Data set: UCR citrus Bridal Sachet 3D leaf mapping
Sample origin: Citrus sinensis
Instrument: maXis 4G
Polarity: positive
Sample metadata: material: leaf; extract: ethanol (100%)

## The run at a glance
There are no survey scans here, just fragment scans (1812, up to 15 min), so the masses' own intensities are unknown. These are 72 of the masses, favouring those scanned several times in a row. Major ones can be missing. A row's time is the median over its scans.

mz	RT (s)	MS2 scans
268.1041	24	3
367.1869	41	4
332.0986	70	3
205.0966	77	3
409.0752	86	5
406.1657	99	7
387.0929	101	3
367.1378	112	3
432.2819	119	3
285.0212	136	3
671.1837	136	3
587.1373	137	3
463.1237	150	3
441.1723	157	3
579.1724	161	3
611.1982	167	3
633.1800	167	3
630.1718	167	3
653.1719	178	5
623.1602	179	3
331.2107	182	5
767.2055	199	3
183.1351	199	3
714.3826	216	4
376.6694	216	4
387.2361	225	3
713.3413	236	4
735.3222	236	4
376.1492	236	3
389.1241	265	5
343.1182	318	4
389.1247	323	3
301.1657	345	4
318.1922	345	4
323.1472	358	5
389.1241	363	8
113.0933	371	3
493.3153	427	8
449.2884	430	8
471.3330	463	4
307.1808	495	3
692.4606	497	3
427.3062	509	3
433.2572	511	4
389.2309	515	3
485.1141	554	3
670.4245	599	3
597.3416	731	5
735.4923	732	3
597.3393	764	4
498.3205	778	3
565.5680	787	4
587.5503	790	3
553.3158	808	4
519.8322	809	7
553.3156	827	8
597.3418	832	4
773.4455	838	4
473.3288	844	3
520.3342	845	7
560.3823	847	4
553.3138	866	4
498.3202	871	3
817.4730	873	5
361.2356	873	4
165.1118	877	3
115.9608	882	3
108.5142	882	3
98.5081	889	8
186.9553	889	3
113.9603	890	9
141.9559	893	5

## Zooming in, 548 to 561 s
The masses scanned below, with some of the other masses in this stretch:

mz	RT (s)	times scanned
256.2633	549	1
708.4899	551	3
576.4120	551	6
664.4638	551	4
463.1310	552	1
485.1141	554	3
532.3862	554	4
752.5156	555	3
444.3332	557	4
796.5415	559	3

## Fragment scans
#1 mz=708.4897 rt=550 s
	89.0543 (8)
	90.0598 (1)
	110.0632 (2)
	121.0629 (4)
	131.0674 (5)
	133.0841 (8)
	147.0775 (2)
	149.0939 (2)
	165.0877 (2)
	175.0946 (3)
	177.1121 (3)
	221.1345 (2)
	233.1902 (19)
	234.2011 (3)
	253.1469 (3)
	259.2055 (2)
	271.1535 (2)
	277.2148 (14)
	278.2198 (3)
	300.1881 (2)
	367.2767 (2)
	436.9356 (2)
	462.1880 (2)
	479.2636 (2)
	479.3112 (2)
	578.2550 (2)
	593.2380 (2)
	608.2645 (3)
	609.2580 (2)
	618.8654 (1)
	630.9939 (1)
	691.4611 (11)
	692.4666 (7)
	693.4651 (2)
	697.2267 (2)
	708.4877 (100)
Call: Likely formula C36H66O12 ([M+NH4]+, ion C36H70NO12+). A better scan would help confirm this. Estimated probability 0.89.
Candidates for C36H66O12 [M+NH4]+, with the chance of each:
  Octoxynol-11, CC(C)(C)CC(C)(C)c1ccc(OCCOCCOCCOCCOCCOCCOCCOCCOCCOCCOCCO)cc1, p=0.25
  CCCCCCCCc1ccc(OCCOCCOCCOCCOCCOCCOCCOCCOCCOCCOCCO)cc1, p=0.24
  not listed, p=0.51
Peak formulas, by exact mass:
  708.4877: C36H70NO12+ (precursor)
  691.4611: C36H67O12+ (NH3 lost)
  277.2148: C18H29O2+
  271.1535: C14H23O5+
  259.2055: C18H27O+
  233.1902: C16H25O+
  177.1121: C8H17O4+
  175.0946: C8H15O4+
  121.0629: C8H9O+

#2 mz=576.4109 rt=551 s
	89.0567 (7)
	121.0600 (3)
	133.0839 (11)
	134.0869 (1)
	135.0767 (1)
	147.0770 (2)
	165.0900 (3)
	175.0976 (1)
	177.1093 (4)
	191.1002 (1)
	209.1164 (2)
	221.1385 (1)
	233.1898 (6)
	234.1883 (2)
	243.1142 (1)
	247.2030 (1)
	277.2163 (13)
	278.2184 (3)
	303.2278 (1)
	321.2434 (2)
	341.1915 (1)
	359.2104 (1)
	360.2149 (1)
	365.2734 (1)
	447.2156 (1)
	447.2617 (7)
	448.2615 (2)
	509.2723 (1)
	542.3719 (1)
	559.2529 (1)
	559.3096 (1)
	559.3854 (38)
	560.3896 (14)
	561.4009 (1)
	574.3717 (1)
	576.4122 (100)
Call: Likely Anapoe-X-114, CC(C)(C)CC(C)(C)c1ccc(OCCOCCOCCOCCOCCOCCOCCOCCO)cc1 (C30H54O9, [M+NH4]+). Estimated probability 0.74.
Candidates for C30H54O9 [M+NH4]+, with the chance of each:
  Anapoe-X-114, CC(C)(C)CC(C)(C)c1ccc(OCCOCCOCCOCCOCCOCCOCCOCCO)cc1, p=0.74
  CCCCCCCCc1ccc(OCCOCCOCCOCCOCCOCCOCCOCCO)cc1, p=0.04
  not listed, p=0.22
Peak formulas, by exact mass:
  576.4122: C30H58NO9+ (precursor)
  559.3854: C30H55O9+ (NH3 lost)
  277.2163: C18H29O2+ (piece *CCOCCOc1ccc(C(C)(C)CC(C)(C)C)cc1)
  233.1898: C16H25O+ (piece *CCOc1ccc(C(C)(C)CC(C)(C)C)cc1)
  209.1164: C12H17O3+
  165.0900: C10H13O2+

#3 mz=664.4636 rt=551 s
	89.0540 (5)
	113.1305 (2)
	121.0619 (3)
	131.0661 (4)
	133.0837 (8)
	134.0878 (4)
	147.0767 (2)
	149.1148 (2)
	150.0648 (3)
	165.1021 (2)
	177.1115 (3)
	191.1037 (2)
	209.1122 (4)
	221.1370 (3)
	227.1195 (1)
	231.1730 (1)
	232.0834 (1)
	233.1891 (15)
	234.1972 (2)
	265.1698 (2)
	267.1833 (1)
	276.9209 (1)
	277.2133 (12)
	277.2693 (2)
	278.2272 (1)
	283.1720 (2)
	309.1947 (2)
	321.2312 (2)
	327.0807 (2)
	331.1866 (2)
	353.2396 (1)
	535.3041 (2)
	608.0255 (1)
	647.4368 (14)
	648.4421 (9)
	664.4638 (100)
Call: Tentatively Oxtoxynol-10, CC(C)(C)CC(C)(C)c1ccc(OCCOCCOCCOCCOCCOCCOCCOCCOCCOCCO)cc1 (C34H62O11, [M+NH4]+). Estimated probability 0.54. Likely class: Benzene and substituted derivatives.
Candidates for C34H62O11 [M+NH4]+, with the chance of each:
  Oxtoxynol-10, CC(C)(C)CC(C)(C)c1ccc(OCCOCCOCCOCCOCCOCCOCCOCCOCCOCCO)cc1, p=0.54
  CCCCCCCCc1ccc(OCCOCCOCCOCCOCCOCCOCCOCCOCCOCCO)cc1, p=0.10
  CCCCCC(C)(C)c1ccc(OCCOCCOCCOCCOCCOCCOCCOCCOCCOCCO)cc1, p=0.04
  not listed, p=0.32
Peak formulas, by exact mass:
  664.4638: C34H66NO11+ (precursor)
  647.4368: C34H63O11+ (NH3 lost)
  535.3041: C26H47O11+
  331.1866: C20H27O4+
  283.1720: C12H27O7+
  277.2133: C18H29O2+
  233.1891: C16H25O+
  231.1730: C16H23O+
  221.1370: C10H21O5+
  177.1115: C8H17O4+
  113.1305: C8H17+

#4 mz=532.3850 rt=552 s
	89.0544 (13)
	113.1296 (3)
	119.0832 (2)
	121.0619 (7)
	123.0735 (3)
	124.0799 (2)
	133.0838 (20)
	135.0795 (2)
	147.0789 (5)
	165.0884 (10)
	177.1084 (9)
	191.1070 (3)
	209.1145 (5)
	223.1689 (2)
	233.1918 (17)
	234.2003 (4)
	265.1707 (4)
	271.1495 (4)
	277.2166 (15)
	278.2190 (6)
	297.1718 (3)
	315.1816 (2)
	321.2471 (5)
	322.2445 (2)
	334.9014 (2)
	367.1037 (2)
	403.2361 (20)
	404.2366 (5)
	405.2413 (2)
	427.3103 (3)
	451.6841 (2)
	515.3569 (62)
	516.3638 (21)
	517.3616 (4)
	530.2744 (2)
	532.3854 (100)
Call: Tentatively CC(C)(C)CC(C)(C)c1ccc(OCCOCCOCCOCCOCCOCCOCCO)cc1 (C28H50O8, [M+NH4]+). Estimated probability 0.61. Likely class: Benzene and substituted derivatives. A better scan would help confirm this.
Candidates for C28H50O8 [M+NH4]+, with the chance of each:
  CC(C)(C)CC(C)(C)c1ccc(OCCOCCOCCOCCOCCOCCOCCO)cc1, p=0.61
  CCCCCCCCc1ccc(OCCOCCOCCOCCOCCOCCOCCO)cc1, p=0.03
  not listed, p=0.36
Peak formulas, by exact mass:
  532.3854: C28H54NO8+ (precursor)
  515.3569: C28H51O8+ (NH3 lost)
  277.2166: C18H29O2+
  271.1495: C21H19+
  209.1145: C12H17O3+
  191.1070: C12H15O2+
  147.0789: C10H11O+

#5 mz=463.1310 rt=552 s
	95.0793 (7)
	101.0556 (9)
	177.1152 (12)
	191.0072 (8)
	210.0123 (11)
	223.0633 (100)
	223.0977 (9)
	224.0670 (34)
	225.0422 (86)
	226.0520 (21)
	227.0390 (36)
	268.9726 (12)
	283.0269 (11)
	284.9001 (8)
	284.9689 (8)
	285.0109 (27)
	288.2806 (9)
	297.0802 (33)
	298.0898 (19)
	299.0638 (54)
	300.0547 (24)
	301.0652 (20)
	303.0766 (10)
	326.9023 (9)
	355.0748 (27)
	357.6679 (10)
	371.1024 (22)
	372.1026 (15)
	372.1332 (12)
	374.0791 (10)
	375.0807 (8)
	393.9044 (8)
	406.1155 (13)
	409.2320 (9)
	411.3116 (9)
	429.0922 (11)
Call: Reads as siloxane background ion. Estimated probability 0.79.

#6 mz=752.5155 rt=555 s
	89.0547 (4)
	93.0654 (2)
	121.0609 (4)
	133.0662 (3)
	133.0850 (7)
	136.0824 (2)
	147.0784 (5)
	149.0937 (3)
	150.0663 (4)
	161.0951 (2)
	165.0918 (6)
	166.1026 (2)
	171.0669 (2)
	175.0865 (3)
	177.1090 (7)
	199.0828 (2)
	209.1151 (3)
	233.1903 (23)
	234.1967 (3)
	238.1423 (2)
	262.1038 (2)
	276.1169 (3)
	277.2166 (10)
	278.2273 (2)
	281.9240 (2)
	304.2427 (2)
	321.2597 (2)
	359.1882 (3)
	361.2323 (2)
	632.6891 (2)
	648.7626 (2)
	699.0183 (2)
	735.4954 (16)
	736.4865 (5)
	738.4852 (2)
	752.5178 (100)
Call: Best ion formula, uncertain: C38H74NO13+. Estimated probability 0.89.
Peak formulas, by exact mass:
  752.5178: C38H74NO13+ (precursor)
  736.4865: C37H70NO13+ (CH4 lost)
  359.1882: C14H31O10+
  321.2597: C17H37O5+
  277.2166: C18H29O2+
  238.1423: C13H20NO3+
  233.1903: C16H25O+
  209.1151: C12H17O3+
  165.0918: C10H13O2+
  161.0951: C11H13O+
  147.0784: C10H11O+

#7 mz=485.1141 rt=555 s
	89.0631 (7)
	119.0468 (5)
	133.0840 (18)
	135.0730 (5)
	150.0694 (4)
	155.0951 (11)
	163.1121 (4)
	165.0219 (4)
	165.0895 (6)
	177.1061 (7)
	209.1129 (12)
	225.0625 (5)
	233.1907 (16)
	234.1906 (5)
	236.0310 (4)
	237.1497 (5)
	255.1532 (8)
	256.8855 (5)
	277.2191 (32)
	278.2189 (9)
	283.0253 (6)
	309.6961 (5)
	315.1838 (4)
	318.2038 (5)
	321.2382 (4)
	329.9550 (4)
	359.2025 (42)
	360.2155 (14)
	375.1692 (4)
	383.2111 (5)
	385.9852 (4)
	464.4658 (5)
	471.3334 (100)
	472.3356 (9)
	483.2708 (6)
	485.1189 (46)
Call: Ion formula C23H21F3N2NaO3S+; adduct and structure open. This ion alone may not settle the call. Much of the strong signal is not assigned to this ion.

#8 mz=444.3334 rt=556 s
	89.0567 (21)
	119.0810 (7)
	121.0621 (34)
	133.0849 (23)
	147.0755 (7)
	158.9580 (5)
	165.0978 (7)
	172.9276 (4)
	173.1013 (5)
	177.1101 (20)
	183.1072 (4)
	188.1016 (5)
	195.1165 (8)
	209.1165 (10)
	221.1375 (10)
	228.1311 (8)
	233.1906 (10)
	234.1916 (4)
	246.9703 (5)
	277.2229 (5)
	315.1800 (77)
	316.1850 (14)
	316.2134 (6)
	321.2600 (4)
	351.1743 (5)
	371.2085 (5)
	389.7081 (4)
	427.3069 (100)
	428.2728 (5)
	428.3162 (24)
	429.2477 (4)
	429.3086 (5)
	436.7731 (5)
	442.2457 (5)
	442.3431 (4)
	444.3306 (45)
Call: Likely CC(C)(C)CC(C)(C)c1ccc(OCCOCCOCCOCCOCCO)cc1 (C24H42O6, [M+NH4]+). Estimated probability 0.72.
Candidates for C24H42O6 [M+NH4]+, with the chance of each:
  CC(C)(C)CC(C)(C)c1ccc(OCCOCCOCCOCCOCCO)cc1, p=0.72
  CCCCCC(C)(C)c1ccc(OCCOCCOCCOCCOCCO)cc1, p=0.05
  not listed, p=0.23
Peak formulas, by exact mass:
  444.3306: C24H46NO6+ (precursor)
  427.3069: C24H43O6+ (NH3 lost)
  321.2600: C17H37O5+
  316.2134: C16H30NO5+
  315.1800: C16H27O6+ (piece *c1ccc(OCCOCCOCCOCCOCCO)cc1)
  233.1906: C16H25O+ (piece *CCOc1ccc(C(C)(C)CC(C)(C)C)cc1)
  209.1165: C12H17O3+
  195.1165: C15H15+

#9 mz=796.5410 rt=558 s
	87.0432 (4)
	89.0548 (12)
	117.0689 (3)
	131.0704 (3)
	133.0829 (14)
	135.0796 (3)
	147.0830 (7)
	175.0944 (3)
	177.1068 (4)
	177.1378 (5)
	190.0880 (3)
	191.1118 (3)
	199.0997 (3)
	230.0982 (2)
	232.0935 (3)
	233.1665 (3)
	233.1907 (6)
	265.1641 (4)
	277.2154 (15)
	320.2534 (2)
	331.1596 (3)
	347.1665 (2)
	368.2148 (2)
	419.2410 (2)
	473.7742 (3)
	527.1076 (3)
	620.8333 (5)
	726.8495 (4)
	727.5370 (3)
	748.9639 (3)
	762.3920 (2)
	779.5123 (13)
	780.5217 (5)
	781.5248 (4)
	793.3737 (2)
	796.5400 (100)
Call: Best ion formula, uncertain: C40H78NO14+.

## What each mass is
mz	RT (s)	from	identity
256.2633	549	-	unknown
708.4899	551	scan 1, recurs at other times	probably C36H66O12 [M+NH4]+ (perhaps background, or a peak's tail)
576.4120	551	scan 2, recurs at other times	likely Anapoe-X-114, C30H54O9 [M+NH4]+, usually a lab contaminant (perhaps background, or a peak's tail)
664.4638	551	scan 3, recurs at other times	tentatively Oxtoxynol-10, C34H62O11 [M+NH4]+, usually a lab contaminant (perhaps background, or a peak's tail)
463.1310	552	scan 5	probably a siloxane background ion
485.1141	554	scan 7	probably C23H21F3N2NaO3S+ (the spectrum may be mixed)
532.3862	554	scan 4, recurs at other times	tentatively CC(C)(C)CC(C)(C)c1ccc(OCCOCCOCCOCCOCCOCCOCCO)cc1, C28H50O8 [M+NH4]+, usually a lab contaminant (perhaps background, or a peak's tail)
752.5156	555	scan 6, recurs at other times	tentatively C38H74NO13+ (perhaps background, or a peak's tail)
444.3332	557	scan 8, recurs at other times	likely CC(C)(C)CC(C)(C)c1ccc(OCCOCCOCCOCCOCCO)cc1, C24H42O6 [M+NH4]+, usually a lab contaminant (perhaps background, or a peak's tail)
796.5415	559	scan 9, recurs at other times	tentatively C40H78NO14+ (perhaps background, or a peak's tail)